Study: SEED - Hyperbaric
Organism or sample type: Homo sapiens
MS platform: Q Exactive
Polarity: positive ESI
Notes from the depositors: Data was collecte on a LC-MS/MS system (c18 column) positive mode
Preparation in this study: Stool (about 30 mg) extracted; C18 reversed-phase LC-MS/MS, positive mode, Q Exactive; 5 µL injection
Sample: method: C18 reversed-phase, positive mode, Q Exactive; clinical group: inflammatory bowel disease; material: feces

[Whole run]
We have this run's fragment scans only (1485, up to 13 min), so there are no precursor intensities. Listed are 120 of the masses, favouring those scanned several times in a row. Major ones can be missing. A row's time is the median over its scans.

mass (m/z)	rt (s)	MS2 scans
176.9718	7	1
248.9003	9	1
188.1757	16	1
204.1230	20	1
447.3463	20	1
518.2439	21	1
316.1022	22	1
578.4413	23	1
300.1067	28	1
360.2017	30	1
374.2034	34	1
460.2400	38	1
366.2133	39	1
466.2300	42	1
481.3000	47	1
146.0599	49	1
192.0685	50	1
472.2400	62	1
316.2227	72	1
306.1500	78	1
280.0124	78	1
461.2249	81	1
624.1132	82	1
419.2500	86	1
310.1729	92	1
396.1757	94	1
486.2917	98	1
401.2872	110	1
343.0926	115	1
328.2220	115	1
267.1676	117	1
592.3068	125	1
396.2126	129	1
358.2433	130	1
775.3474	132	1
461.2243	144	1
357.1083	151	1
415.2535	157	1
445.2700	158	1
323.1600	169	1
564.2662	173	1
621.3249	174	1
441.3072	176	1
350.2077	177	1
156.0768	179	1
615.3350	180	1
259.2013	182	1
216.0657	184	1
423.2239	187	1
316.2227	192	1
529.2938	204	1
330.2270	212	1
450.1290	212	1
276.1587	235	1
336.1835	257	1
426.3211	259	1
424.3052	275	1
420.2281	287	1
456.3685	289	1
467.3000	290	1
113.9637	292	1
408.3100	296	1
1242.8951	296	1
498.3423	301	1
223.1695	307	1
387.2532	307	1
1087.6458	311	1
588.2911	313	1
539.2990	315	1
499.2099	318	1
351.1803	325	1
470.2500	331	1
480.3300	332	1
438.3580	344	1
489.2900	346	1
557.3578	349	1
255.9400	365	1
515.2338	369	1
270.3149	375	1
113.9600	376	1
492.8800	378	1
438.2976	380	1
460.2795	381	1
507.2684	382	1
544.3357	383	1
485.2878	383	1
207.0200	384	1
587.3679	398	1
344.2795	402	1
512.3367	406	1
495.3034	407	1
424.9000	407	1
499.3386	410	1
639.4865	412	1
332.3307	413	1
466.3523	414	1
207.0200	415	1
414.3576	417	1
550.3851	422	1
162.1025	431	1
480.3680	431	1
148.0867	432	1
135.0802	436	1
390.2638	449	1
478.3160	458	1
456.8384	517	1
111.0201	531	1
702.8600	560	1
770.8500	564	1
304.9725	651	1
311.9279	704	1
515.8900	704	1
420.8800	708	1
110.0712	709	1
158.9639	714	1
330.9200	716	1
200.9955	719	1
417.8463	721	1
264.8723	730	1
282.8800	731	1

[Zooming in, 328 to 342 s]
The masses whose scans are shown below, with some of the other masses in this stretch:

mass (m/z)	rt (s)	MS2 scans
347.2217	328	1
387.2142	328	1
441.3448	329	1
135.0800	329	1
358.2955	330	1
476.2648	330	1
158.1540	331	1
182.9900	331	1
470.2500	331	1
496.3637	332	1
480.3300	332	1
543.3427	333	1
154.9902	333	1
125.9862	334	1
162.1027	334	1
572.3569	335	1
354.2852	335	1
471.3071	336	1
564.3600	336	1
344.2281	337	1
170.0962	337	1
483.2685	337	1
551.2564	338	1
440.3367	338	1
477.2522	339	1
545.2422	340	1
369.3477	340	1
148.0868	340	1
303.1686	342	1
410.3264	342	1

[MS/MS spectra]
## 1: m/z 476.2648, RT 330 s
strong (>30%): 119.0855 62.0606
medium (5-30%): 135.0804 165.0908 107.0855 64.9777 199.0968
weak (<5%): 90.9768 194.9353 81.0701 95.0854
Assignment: Ranked ion formulas (unconfirmed): C26H38NO7+ 0.62. Assuming C26H38NO7+: fragment formulas: 199.0968 C10H15O4+, 165.0908 C10H13O2+, 135.0804 C9H11O+, 119.0855 C9H11+, 107.0855 C8H11+, 95.0854 C7H11+, 81.0701 C6H9+. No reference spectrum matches.

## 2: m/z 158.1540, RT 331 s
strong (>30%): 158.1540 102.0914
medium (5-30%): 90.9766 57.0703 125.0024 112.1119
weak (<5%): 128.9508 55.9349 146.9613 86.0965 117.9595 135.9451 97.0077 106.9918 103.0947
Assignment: Likely formula C9H19NO ([M+H]+, ion C9H20NO+).
Candidates for C9H19NO [M+H]+, with the chance of each:
3-methyl-N-(2-methylpropyl)butanamide, CC(C)CNC(=O)CC(C)C: 6%
N-(2-methylpropyl)pentanamide, CCCCC(=O)NCC(C)C: 6%
N,N-dibutylformamide, CCCCN(C=O)CCCC: 5%
not listed: 83%
Annotated peaks:
158.1540 = C9H20NO+ precursor
112.1119 = C7H14N+ (loss of C2H6O)
102.0914 = C5H12NO+ (loss of C4H8)
86.0965 = C5H12N+ (loss of C4H8O)
57.0703 = C4H9+

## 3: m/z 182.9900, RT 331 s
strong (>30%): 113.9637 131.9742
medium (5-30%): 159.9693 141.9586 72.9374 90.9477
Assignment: Reads as inorganic or metal-containing ion.

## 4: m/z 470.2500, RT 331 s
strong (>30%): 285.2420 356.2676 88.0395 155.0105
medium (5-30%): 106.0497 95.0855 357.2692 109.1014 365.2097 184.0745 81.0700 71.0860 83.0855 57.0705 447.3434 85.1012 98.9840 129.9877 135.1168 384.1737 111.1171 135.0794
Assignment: A weak lead: LPS 14:0, C20H40NO9P, [M+H]+.
Annotated peaks:
365.2097 = C17H34O6P+
285.2420 = C17H33O3+
155.0105 = C3H8O5P+
135.1168 = C10H15+
111.1171 = C8H15+
109.1014 = C8H13+
106.0497 = C3H8NO3+
98.9840 = H4O4P+
95.0855 = C7H11+
88.0395 = C3H6NO2+
85.1012 = C6H13+
83.0855 = C6H11+
81.0700 = C6H9+
71.0860 = C5H11+
57.0705 = C4H9+

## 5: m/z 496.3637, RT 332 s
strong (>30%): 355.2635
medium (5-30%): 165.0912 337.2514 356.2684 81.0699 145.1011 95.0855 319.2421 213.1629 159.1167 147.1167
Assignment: The ion is C28H50NO6+. Much of the strong signal is not assigned to this ion.

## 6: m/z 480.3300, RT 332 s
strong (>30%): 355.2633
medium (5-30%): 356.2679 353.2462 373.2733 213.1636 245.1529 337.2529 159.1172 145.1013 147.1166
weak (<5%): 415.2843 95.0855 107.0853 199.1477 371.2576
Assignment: Ion formula probably C27H46NO6+. Likely class: Steroids and steroid derivatives.
Annotated peaks:
415.2843 = C26H39O4+
373.2733 = C24H37O3+
371.2576 = C24H35O3+
355.2633 = C24H35O2+
353.2462 = C24H33O2+
337.2529 = C24H33O+
245.1529 = C16H21O2+
213.1636 = C16H21+
199.1477 = C15H19+
159.1172 = C12H15+
147.1166 = C11H15+
145.1013 = C11H13+
107.0853 = C8H11+
95.0855 = C7H11+

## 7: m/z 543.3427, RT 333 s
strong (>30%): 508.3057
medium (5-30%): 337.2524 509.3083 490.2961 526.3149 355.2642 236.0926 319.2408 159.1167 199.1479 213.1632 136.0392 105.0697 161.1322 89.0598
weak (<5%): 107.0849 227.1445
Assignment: Precursor loses NH3 to 526.3149, H2O + NH3 to 508.3057. Ranked ion formulas (unconfirmed): C31H47N2O6+ 0.85. If right, neutral C31H43NO6, [M+NH4]+. Assuming C31H47N2O6+: peaks explained: 526.3149 C31H44NO6+, 508.3057 C31H42NO5+, 490.2961 C31H40NO4+, 355.2642 C24H35O2+, 337.2524 C24H33O+, 319.2408 C24H31+, 236.0926 C12H14NO4+, 213.1632 C16H21+, 199.1479 C15H19+, 161.1322 C12H17+, 159.1167 C12H15+, 136.0392 C7H6NO2+, 107.0849 C8H11+, 105.0697 C8H9+. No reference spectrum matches.

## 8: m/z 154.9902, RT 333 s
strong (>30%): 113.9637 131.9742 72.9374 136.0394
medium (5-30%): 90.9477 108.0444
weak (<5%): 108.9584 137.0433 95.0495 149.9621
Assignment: Reads as inorganic or metal-containing ion.

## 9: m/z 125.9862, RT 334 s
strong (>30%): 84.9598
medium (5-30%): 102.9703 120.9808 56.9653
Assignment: Probably not a sample metabolite as such: calcium adduct ion, CaC3H4NO2+.

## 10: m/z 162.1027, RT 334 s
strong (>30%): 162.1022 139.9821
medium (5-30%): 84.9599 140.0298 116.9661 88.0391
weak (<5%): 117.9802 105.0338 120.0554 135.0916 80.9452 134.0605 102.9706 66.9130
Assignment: Reads as inorganic or metal-containing ion. A better scan would help confirm this.

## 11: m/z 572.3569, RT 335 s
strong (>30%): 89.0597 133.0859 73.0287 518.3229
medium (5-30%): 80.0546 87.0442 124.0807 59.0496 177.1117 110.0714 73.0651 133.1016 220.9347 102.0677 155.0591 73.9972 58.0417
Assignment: By mass alone: 133.1016 C10H13+, 133.0859 C6H13O3+, 110.0714 C5H8N3+, 89.0597 C4H9O2+, 87.0442 C4H7O2+, 73.0651 C4H9O+, 73.0287 C3H5O2+, 59.0496 C3H7O+. Ranked ion formulas (unconfirmed): C33H50NO7+ 0.41. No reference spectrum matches.

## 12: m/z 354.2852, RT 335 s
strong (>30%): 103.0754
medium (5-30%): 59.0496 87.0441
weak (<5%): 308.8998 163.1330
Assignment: Likely formula C17H36O6 ([M+NH4]+, ion C17H40NO6+). Likely class: Organooxygen compounds.
Candidates for C17H36O6 [M+NH4]+, with the chance of each:
CCCCOCCOCCOCOCCOCCOCCCC: 39%
not listed: 61%
Annotated peaks:
163.1330 = C8H19O3+
103.0754 = C5H11O2+
87.0441 = C4H7O2+
59.0496 = C3H7O+

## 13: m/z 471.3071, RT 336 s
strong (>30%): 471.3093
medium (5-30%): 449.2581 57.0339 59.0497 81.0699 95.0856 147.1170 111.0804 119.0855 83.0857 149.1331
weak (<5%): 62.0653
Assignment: Likely formula C27H44O5 ([M+Na]+, ion C27H44NaO5+). A better scan would help confirm this.
Candidates for C27H44O5 [M+Na]+, with the chance of each:
2-Deoxyecdysone, CC(C(O)CCC(C)(C)O)C1CCC2(O)C3=CC(=O)C4CC(O)CCC4(C)C3CCC12C: 13%
not listed: 87%
Annotated peaks:
471.3093 = C27H44NaO5+ precursor
149.1331 = C11H17+
147.1170 = C11H15+
119.0855 = C9H11+
111.0804 = C7H11O+
95.0856 = C7H11+
83.0857 = C6H11+
81.0699 = C6H9+
59.0497 = C3H7O+
57.0339 = C3H5O+

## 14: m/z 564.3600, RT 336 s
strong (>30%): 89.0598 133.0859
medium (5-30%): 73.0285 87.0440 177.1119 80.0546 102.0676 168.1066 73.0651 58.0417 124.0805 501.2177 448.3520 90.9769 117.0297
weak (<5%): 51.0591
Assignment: By mass alone: 133.0859 C6H13O3+, 89.0598 C4H9O2+, 87.0440 C4H7O2+, 73.0651 C4H9O+, 73.0285 C3H5O2+. No formula scored well. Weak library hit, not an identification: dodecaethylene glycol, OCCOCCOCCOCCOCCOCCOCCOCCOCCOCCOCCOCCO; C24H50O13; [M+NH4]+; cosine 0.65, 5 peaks.

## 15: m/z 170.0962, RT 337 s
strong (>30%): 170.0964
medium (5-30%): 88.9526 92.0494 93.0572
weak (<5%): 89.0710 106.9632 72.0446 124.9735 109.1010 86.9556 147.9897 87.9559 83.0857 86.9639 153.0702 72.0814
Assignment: The ion is C12H12N+.

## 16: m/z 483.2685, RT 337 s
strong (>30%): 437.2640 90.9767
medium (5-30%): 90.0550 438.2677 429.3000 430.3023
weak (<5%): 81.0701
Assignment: Precursor loses CH2O2 to 437.2640. By mass alone: 90.0550 C3H8NO2+. No formula scored well. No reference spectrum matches.

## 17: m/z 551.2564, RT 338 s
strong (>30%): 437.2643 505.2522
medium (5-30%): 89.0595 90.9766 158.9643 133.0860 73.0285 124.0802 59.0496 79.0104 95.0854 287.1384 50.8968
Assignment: Precursor loses CH2O2 to 505.2522. By mass alone: 133.0860 C6H13O3+, 95.0854 C7H11+, 89.0595 C4H9O2+, 73.0285 C3H5O2+, 59.0496 C3H7O+. No formula scored well. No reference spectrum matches.

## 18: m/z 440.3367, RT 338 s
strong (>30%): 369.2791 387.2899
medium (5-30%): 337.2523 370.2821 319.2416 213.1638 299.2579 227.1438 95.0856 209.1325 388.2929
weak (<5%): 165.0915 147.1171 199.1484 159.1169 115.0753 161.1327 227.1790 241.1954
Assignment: C25H42O5, [M+NH4]+: Cholic Acid, Methyl Ester or an isomer (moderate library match). COC(=O)CCC(C)C1CCC2C3C(O)CC4CC(O)CCC4(C)C3CC(O)C12C. Belongs to Steroids and steroid derivatives.
Annotated peaks:
387.2899 = C25H39O3+ (loss of 2 H2O + NH3)
369.2791 = C25H37O2+
337.2523 = C24H33O+
241.1954 = C18H25+
213.1638 = C16H21+
209.1325 = C16H17+
199.1484 = C15H19+
159.1169 = C12H15+
115.0753 = C6H11O2+

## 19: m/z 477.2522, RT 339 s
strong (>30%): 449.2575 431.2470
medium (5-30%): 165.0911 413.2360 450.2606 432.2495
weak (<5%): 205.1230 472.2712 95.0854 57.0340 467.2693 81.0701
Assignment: Precursor loses CO to 449.2575, CH2O2 to 431.2470, CH2O2 + H2O to 413.2360. Ranked ion formulas (unconfirmed): C32H33N2O2+ 0.25. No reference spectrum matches.

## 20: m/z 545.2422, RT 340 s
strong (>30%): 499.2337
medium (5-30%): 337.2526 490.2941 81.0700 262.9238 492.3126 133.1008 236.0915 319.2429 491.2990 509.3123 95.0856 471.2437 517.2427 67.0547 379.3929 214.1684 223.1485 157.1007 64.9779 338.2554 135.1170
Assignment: Ion C32H34FN2O5+; neutral C32H33FN2O5, RDBE 17; structure open.
Annotated peaks:
499.2337 = C31H33NO5+•
471.2437 = C30H32FN2O2+ (loss of C2H2O3)
236.0915 = C12H14NO4+
157.1007 = C12H13+
135.1170 = C10H15+
133.1008 = C10H13+
95.0856 = C7H11+
81.0700 = C6H9+
67.0547 = C5H7+

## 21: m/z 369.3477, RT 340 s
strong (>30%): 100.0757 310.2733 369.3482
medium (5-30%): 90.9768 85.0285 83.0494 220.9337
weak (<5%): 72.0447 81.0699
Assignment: Ion formula probably C22H45N2O2+.
Candidates for C22H45N2O2 [M]+, with the chance of each:
CCCCCCCCCCCCCC(=O)N(CCC[N+](C)(C)C)C(C)=O (in silico): 13%
not listed: 87%
Annotated peaks:
369.3482 = C22H45N2O2+ precursor
310.2733 = C19H36NO2+ (loss of C3H9N)
100.0757 = C5H10NO+
85.0285 = C4H5O2+
83.0494 = C5H7O+
81.0699 = C6H9+
72.0447 = C3H6NO+

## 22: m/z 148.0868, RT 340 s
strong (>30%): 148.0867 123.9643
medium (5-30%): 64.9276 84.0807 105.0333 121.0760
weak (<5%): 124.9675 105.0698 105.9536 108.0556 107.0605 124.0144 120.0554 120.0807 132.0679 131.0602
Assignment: Ion formula probably C8H10N3+. A better scan would help confirm this.

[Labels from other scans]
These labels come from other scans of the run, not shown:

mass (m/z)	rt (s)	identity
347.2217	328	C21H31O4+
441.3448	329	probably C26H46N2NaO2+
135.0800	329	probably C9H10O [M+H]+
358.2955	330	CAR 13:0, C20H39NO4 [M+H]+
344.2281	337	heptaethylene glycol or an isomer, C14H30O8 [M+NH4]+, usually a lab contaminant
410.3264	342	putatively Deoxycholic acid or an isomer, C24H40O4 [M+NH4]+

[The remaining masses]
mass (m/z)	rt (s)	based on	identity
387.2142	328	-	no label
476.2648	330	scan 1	no label
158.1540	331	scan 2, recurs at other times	probably C9H19NO [M+H]+ (perhaps background, or a peak's tail)
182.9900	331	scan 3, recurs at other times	probably an inorganic or metal-containing ion (perhaps background, or a peak's tail)
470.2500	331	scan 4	tentatively LPS 14:0, C20H40NO9P [M+H]+
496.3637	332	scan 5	probably C28H50NO6+ (the spectrum may be mixed)
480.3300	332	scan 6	tentatively C27H46NO6+
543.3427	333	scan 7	no label
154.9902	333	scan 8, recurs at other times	probably an inorganic or metal-containing ion (perhaps background, or a peak's tail)
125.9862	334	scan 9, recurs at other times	probably a calcium adduct ion (perhaps background, or a peak's tail)
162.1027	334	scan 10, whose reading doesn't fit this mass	no label
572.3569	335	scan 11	no label
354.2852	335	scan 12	probably C17H36O6 [M+NH4]+
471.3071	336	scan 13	probably C27H44O5 [M+Na]+
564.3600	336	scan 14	no label
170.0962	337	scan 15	probably C12H12N+
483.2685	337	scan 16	no label
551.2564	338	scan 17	no label
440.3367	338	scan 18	tentatively Cholic Acid, Methyl Ester or an isomer, C25H42O5 [M+NH4]+
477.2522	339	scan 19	no label
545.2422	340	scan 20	C32H34FN2O5+
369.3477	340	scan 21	tentatively C22H45N2O2+
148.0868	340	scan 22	tentatively C8H10N3+
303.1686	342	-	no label